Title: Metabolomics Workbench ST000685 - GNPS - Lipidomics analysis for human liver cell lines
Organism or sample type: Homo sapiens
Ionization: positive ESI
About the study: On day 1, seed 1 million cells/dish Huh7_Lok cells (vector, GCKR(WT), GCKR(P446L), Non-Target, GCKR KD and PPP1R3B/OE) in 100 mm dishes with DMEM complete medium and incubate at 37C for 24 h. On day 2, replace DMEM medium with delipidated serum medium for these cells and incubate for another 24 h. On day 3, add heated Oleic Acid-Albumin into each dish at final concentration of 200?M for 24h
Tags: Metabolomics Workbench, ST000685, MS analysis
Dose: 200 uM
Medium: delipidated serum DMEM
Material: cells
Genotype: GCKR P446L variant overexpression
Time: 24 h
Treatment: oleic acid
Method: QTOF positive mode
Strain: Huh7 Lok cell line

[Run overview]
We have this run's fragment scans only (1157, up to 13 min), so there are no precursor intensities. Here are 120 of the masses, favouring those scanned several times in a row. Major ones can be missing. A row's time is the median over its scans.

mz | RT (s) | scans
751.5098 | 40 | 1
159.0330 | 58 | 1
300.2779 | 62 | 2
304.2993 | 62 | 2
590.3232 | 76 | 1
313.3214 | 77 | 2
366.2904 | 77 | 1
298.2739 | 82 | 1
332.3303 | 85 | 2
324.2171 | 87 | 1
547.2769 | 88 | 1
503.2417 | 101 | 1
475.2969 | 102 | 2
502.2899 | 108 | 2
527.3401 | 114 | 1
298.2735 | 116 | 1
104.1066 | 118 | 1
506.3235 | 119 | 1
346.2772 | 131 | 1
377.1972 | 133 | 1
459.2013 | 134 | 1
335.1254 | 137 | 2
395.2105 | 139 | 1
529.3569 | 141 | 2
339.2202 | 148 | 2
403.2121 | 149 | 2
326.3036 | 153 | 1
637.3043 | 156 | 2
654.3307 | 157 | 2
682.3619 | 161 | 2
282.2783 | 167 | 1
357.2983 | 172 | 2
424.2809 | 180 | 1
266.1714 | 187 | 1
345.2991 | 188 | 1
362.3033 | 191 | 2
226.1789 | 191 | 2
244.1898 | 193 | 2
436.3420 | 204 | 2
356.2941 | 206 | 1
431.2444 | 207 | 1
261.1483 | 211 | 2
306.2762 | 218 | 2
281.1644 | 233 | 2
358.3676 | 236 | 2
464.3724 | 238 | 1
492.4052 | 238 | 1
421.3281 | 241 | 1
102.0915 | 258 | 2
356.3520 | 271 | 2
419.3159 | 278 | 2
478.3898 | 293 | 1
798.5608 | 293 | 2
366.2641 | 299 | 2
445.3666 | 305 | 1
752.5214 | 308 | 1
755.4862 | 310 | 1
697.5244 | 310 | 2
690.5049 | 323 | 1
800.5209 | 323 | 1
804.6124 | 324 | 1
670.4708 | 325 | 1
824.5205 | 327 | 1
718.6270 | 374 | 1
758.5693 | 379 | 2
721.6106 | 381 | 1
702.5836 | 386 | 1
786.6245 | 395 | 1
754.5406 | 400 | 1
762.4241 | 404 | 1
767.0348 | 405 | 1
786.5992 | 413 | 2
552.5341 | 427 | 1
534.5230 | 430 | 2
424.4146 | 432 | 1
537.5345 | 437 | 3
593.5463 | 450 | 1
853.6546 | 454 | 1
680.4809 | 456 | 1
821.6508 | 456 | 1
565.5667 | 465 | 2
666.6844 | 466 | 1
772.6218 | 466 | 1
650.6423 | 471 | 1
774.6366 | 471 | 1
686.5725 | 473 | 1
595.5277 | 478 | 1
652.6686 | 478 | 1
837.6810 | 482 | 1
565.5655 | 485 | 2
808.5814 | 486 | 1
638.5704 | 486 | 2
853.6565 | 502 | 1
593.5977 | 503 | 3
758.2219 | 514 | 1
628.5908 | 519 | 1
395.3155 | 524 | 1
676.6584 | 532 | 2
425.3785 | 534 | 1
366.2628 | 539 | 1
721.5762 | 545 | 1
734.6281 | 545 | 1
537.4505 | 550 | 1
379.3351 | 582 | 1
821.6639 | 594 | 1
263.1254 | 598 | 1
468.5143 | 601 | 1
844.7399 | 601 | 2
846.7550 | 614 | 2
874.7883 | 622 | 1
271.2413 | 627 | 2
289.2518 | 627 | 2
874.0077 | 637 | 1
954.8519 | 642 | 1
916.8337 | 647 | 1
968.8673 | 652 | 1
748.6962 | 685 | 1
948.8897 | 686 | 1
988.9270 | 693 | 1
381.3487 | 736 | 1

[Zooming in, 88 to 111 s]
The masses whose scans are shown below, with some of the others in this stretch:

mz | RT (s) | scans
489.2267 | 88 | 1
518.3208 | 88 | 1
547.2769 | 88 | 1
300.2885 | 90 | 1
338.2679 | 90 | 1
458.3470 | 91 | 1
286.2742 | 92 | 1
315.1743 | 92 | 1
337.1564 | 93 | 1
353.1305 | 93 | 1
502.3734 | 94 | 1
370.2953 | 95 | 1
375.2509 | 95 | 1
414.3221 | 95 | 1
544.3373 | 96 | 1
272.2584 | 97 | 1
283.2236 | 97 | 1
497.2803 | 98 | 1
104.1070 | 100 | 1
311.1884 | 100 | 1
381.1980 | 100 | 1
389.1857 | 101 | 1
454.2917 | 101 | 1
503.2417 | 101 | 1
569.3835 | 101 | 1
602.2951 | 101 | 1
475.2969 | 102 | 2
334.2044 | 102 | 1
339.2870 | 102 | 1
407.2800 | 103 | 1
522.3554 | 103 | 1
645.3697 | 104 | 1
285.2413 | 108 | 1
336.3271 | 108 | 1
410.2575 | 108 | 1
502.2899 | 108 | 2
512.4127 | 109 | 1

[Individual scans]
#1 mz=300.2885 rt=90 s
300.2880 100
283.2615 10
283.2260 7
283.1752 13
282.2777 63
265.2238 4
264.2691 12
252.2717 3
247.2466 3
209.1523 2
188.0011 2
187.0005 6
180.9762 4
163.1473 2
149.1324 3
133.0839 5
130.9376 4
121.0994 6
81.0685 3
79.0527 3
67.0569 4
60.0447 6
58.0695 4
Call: C18H38NO2+; most likely C18H37NO2 as [M+H]+. No structure assigned.
Peak assignments:
- m/z 300.2880 C18H38NO2+ precursor
- m/z 283.2615 C18H35O2+ (loss of NH3)
- m/z 282.2777 C18H36NO+ (loss of H2O)
- m/z 264.2691 C18H34N+ (loss of 2 H2O)
- m/z 149.1324 C11H17+
- m/z 81.0685 C6H9+
- m/z 79.0527 C6H7+
- m/z 60.0447 C2H6NO+

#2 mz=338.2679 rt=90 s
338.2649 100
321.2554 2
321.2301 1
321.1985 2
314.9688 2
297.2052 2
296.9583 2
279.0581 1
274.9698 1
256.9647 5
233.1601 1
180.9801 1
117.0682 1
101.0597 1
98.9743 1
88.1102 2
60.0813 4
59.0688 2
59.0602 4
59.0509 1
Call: Fragments with one fitting formula: 60.0813 C3H10N+, 59.0602 C2H7N2+.

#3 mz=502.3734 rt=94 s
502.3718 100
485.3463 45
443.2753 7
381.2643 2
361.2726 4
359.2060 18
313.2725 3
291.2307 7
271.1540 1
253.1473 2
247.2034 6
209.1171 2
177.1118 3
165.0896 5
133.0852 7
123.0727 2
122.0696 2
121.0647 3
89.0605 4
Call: C27H52NO7+; most likely C27H48O7 as [M+NH4]+. No structure assigned. Class: Benzene and substituted derivatives.
Candidates for C27H48O7 [M+NH4]+, with the chance of each:
- CCCCCCC(C)(C)c1ccc(OCCOCCOCCOCCOCCOCCO)cc1: 0.13
- CCCCCCCCCc1ccc(OCCOCCOCCOCCOCCOCCO)cc1: 0.12
- something else: 0.75
Peak assignments:
- m/z 502.3718 C27H52NO7+ precursor
- m/z 485.3463 C27H49O7+ (loss of NH3)
- m/z 359.2060 C18H31O7+
- m/z 313.2725 C19H37O3+
- m/z 247.2034 C17H27O+
- m/z 165.0896 C10H13O2+
- m/z 121.0647 C8H9O+

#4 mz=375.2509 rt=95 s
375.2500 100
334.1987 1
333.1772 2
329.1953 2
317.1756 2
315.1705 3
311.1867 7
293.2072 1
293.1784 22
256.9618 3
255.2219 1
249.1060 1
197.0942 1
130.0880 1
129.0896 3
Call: Ion formula C21H36NaO4+; adduct and structure open. This ion alone may not settle the call.

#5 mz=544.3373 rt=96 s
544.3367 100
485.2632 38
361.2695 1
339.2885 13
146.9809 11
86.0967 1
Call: C26H52NNaO7P+; most likely C26H52NO7P as [M+Na]+. No structure assigned. Class: Glycerophospholipids.
Peak assignments:
- m/z 544.3367 C26H52NNaO7P+ precursor
- m/z 485.2632 C23H43NaO7P+ (loss of C3H9N)
- m/z 146.9809 C2H5NaO4P+

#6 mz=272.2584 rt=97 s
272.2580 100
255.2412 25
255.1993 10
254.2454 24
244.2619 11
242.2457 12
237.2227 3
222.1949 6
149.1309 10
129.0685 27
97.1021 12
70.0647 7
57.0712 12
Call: Ion formula C16H34NO2+; adduct and structure open.

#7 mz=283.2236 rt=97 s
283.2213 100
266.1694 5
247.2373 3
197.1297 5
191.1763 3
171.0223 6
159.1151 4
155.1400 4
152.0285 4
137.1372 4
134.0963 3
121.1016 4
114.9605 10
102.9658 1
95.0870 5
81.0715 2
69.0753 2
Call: Unknown.

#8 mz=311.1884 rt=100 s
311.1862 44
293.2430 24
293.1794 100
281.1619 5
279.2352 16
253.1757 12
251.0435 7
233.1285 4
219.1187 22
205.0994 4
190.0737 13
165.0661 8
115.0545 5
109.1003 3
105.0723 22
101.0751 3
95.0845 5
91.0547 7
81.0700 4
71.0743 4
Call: Fragments with one fitting formula: 91.0547 C7H7+. Ranked ion formulas (unconfirmed): C16H28N2O2P+, score 0.51. The first would be C16H27N2O2P as [M+H]+.

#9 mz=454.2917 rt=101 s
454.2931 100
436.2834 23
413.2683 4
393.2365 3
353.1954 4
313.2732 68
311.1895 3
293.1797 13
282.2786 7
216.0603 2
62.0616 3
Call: Lipid: LPE 16:0 (C21H44NO7P, [M+H]+).
Peak assignments:
- m/z 454.2931 C21H45NO7P+ precursor
- m/z 436.2834 C21H43NO6P+ (loss of H2O)
- m/z 413.2683 C19H42O7P+ (loss of C2H3N)
- m/z 393.2365 C19H38O6P+ (loss of C2H7NO)
- m/z 313.2732 C19H37O3+
- m/z 282.2786 C18H36NO+

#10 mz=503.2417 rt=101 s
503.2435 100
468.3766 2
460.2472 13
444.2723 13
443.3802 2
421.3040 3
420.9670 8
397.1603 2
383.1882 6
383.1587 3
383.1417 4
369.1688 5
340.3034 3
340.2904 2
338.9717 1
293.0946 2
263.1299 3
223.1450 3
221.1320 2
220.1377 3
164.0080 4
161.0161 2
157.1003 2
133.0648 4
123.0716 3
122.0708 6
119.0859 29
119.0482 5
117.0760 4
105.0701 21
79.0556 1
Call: Fragments with one fitting formula: 119.0859 C9H11+, 105.0701 C8H9+.

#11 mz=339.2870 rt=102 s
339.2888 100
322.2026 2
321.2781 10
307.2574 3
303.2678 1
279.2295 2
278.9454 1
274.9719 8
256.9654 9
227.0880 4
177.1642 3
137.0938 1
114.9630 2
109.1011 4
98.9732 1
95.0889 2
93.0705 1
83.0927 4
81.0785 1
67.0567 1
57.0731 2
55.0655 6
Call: Tentative composition C21H39O3+. A better scan would help confirm this.

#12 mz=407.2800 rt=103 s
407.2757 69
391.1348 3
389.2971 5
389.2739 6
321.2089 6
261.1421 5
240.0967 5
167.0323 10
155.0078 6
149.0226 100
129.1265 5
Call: C24H39O5+; most likely C24H38O5 as [M+H]+. No structure assigned. Class: Benzene and substituted derivatives.
Candidates for C24H38O5 [M+H]+, with the chance of each:
- CCCCC(CC)COC(=O)c1ccccc1C(=O)OCC(CC)CC(O)CC: 0.05
- CCCCCCCCOC(=O)c1ccccc1C(=O)OCCCCCCCCO (in silico): 0.05
- something else: 0.90
Peak assignments:
- m/z 407.2757 C24H39O5+ precursor
- m/z 167.0323 C8H7O4+
- m/z 149.0226 C8H5O3+
- m/z 129.1265 C8H17O+

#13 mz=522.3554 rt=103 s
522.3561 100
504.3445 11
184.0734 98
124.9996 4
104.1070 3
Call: Fragments are those of a lysophosphatidylcholine. Mass fits LPC 18:1, C26H52NO7P, as [M+H]+.
Peak assignments:
- m/z 522.3561 C26H53NO7P+ precursor
- m/z 504.3445 C26H51NO6P+ (loss of H2O)
- m/z 184.0734 C5H15NO4P+
- m/z 124.9996 C2H6O4P+

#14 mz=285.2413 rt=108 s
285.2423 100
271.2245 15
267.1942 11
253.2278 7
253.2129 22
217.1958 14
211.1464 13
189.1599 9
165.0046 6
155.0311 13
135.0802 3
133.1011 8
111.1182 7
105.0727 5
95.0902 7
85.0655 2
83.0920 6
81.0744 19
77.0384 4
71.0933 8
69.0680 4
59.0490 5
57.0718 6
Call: Tentative composition C17H33O3+. A better scan would help confirm this.

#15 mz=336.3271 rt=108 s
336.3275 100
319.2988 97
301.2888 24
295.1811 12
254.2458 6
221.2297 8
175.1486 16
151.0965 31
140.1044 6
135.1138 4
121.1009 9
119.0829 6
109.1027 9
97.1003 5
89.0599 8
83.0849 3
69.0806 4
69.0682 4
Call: Tentative composition C22H42NO+.
Peak assignments:
- m/z 336.3275 C22H42NO+ precursor
- m/z 319.2988 C22H39O+ (loss of NH3)
- m/z 301.2888 C22H37+ (loss of H2O + NH3)
- m/z 254.2458 C16H32NO+ (loss of C6H10)
- m/z 175.1486 C13H19+
- m/z 121.1009 C9H13+
- m/z 97.1003 C7H13+

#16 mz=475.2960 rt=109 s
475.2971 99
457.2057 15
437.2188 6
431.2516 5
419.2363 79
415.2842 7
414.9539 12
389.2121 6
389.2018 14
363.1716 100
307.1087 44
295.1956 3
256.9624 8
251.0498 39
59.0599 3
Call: C28H44O4P+; most likely C28H43O4P as [M+H]+. No structure assigned. Class: Organic phosphoric acids and derivatives.
Candidates for C28H43O4P [M+H]+, with the chance of each:
- bis(2,4-ditert-butylphenyl) hydrogen phosphate, CC(C)(C)c1ccc(OP(=O)(O)Oc2ccc(C(C)(C)C)cc2C(C)(C)C)c(C(C)(C)C)c1: 0.41
- something else: 0.59
Peak assignments:
- m/z 475.2971 C28H44O4P+ precursor
- m/z 419.2363 C24H36O4P+ (loss of C4H8)
- m/z 363.1716 C20H28O4P+
- m/z 307.1087 C16H20O4P+

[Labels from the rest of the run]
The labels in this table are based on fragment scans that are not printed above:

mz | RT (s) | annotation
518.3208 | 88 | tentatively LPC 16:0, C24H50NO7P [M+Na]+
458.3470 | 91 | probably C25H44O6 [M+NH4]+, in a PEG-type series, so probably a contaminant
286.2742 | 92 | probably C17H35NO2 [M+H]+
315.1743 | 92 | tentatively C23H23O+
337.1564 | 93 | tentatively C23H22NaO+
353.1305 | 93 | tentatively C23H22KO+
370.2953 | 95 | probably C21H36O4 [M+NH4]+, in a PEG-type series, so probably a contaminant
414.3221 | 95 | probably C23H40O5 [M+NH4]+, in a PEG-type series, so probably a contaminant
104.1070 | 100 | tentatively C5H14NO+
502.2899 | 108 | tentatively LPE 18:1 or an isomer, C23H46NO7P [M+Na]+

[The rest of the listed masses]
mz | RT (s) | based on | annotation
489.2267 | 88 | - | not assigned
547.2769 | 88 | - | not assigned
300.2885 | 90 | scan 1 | probably C18H37NO2 [M+H]+
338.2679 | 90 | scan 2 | not assigned
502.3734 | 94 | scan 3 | probably C27H48O7 [M+NH4]+, in a PEG-type series, so probably a contaminant
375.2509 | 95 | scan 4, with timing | probably [M+Na]+ of the molecule that gives 370.2953 (C21H36O4), in a PEG-type series, so probably a contaminant
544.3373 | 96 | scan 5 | probably C26H52NO7P [M+Na]+
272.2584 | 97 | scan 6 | probably C16H34NO2+
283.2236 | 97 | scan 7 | not assigned
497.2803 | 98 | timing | probably [M+Na]+ of the molecule that gives 475.2969 (C28H43O4P)
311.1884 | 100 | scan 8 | not assigned
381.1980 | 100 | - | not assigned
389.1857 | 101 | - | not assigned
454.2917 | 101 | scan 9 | LPE 16:0, C21H44NO7P [M+H]+
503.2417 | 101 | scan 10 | not assigned
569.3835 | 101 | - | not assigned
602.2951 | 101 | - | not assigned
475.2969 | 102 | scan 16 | probably C28H43O4P [M+H]+
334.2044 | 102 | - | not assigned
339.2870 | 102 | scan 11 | tentatively C21H39O3+
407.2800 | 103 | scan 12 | probably C24H38O5 [M+H]+
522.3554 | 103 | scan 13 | LPC 18:1, C26H52NO7P [M+H]+
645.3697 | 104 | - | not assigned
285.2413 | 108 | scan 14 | tentatively C17H33O3+
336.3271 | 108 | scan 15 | tentatively C22H42NO+
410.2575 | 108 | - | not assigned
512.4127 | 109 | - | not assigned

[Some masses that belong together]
- At 95 s, 2 masses probably come from one molecule, C21H36O4, in a PEG-type series, so probably a contaminant: 370.2953 [M+NH4]+ and 375.2509 [M+Na]+.
- At 102 s, 2 masses probably come from one molecule, C28H43O4P: 475.2969 [M+H]+ and 497.2803 [M+Na]+.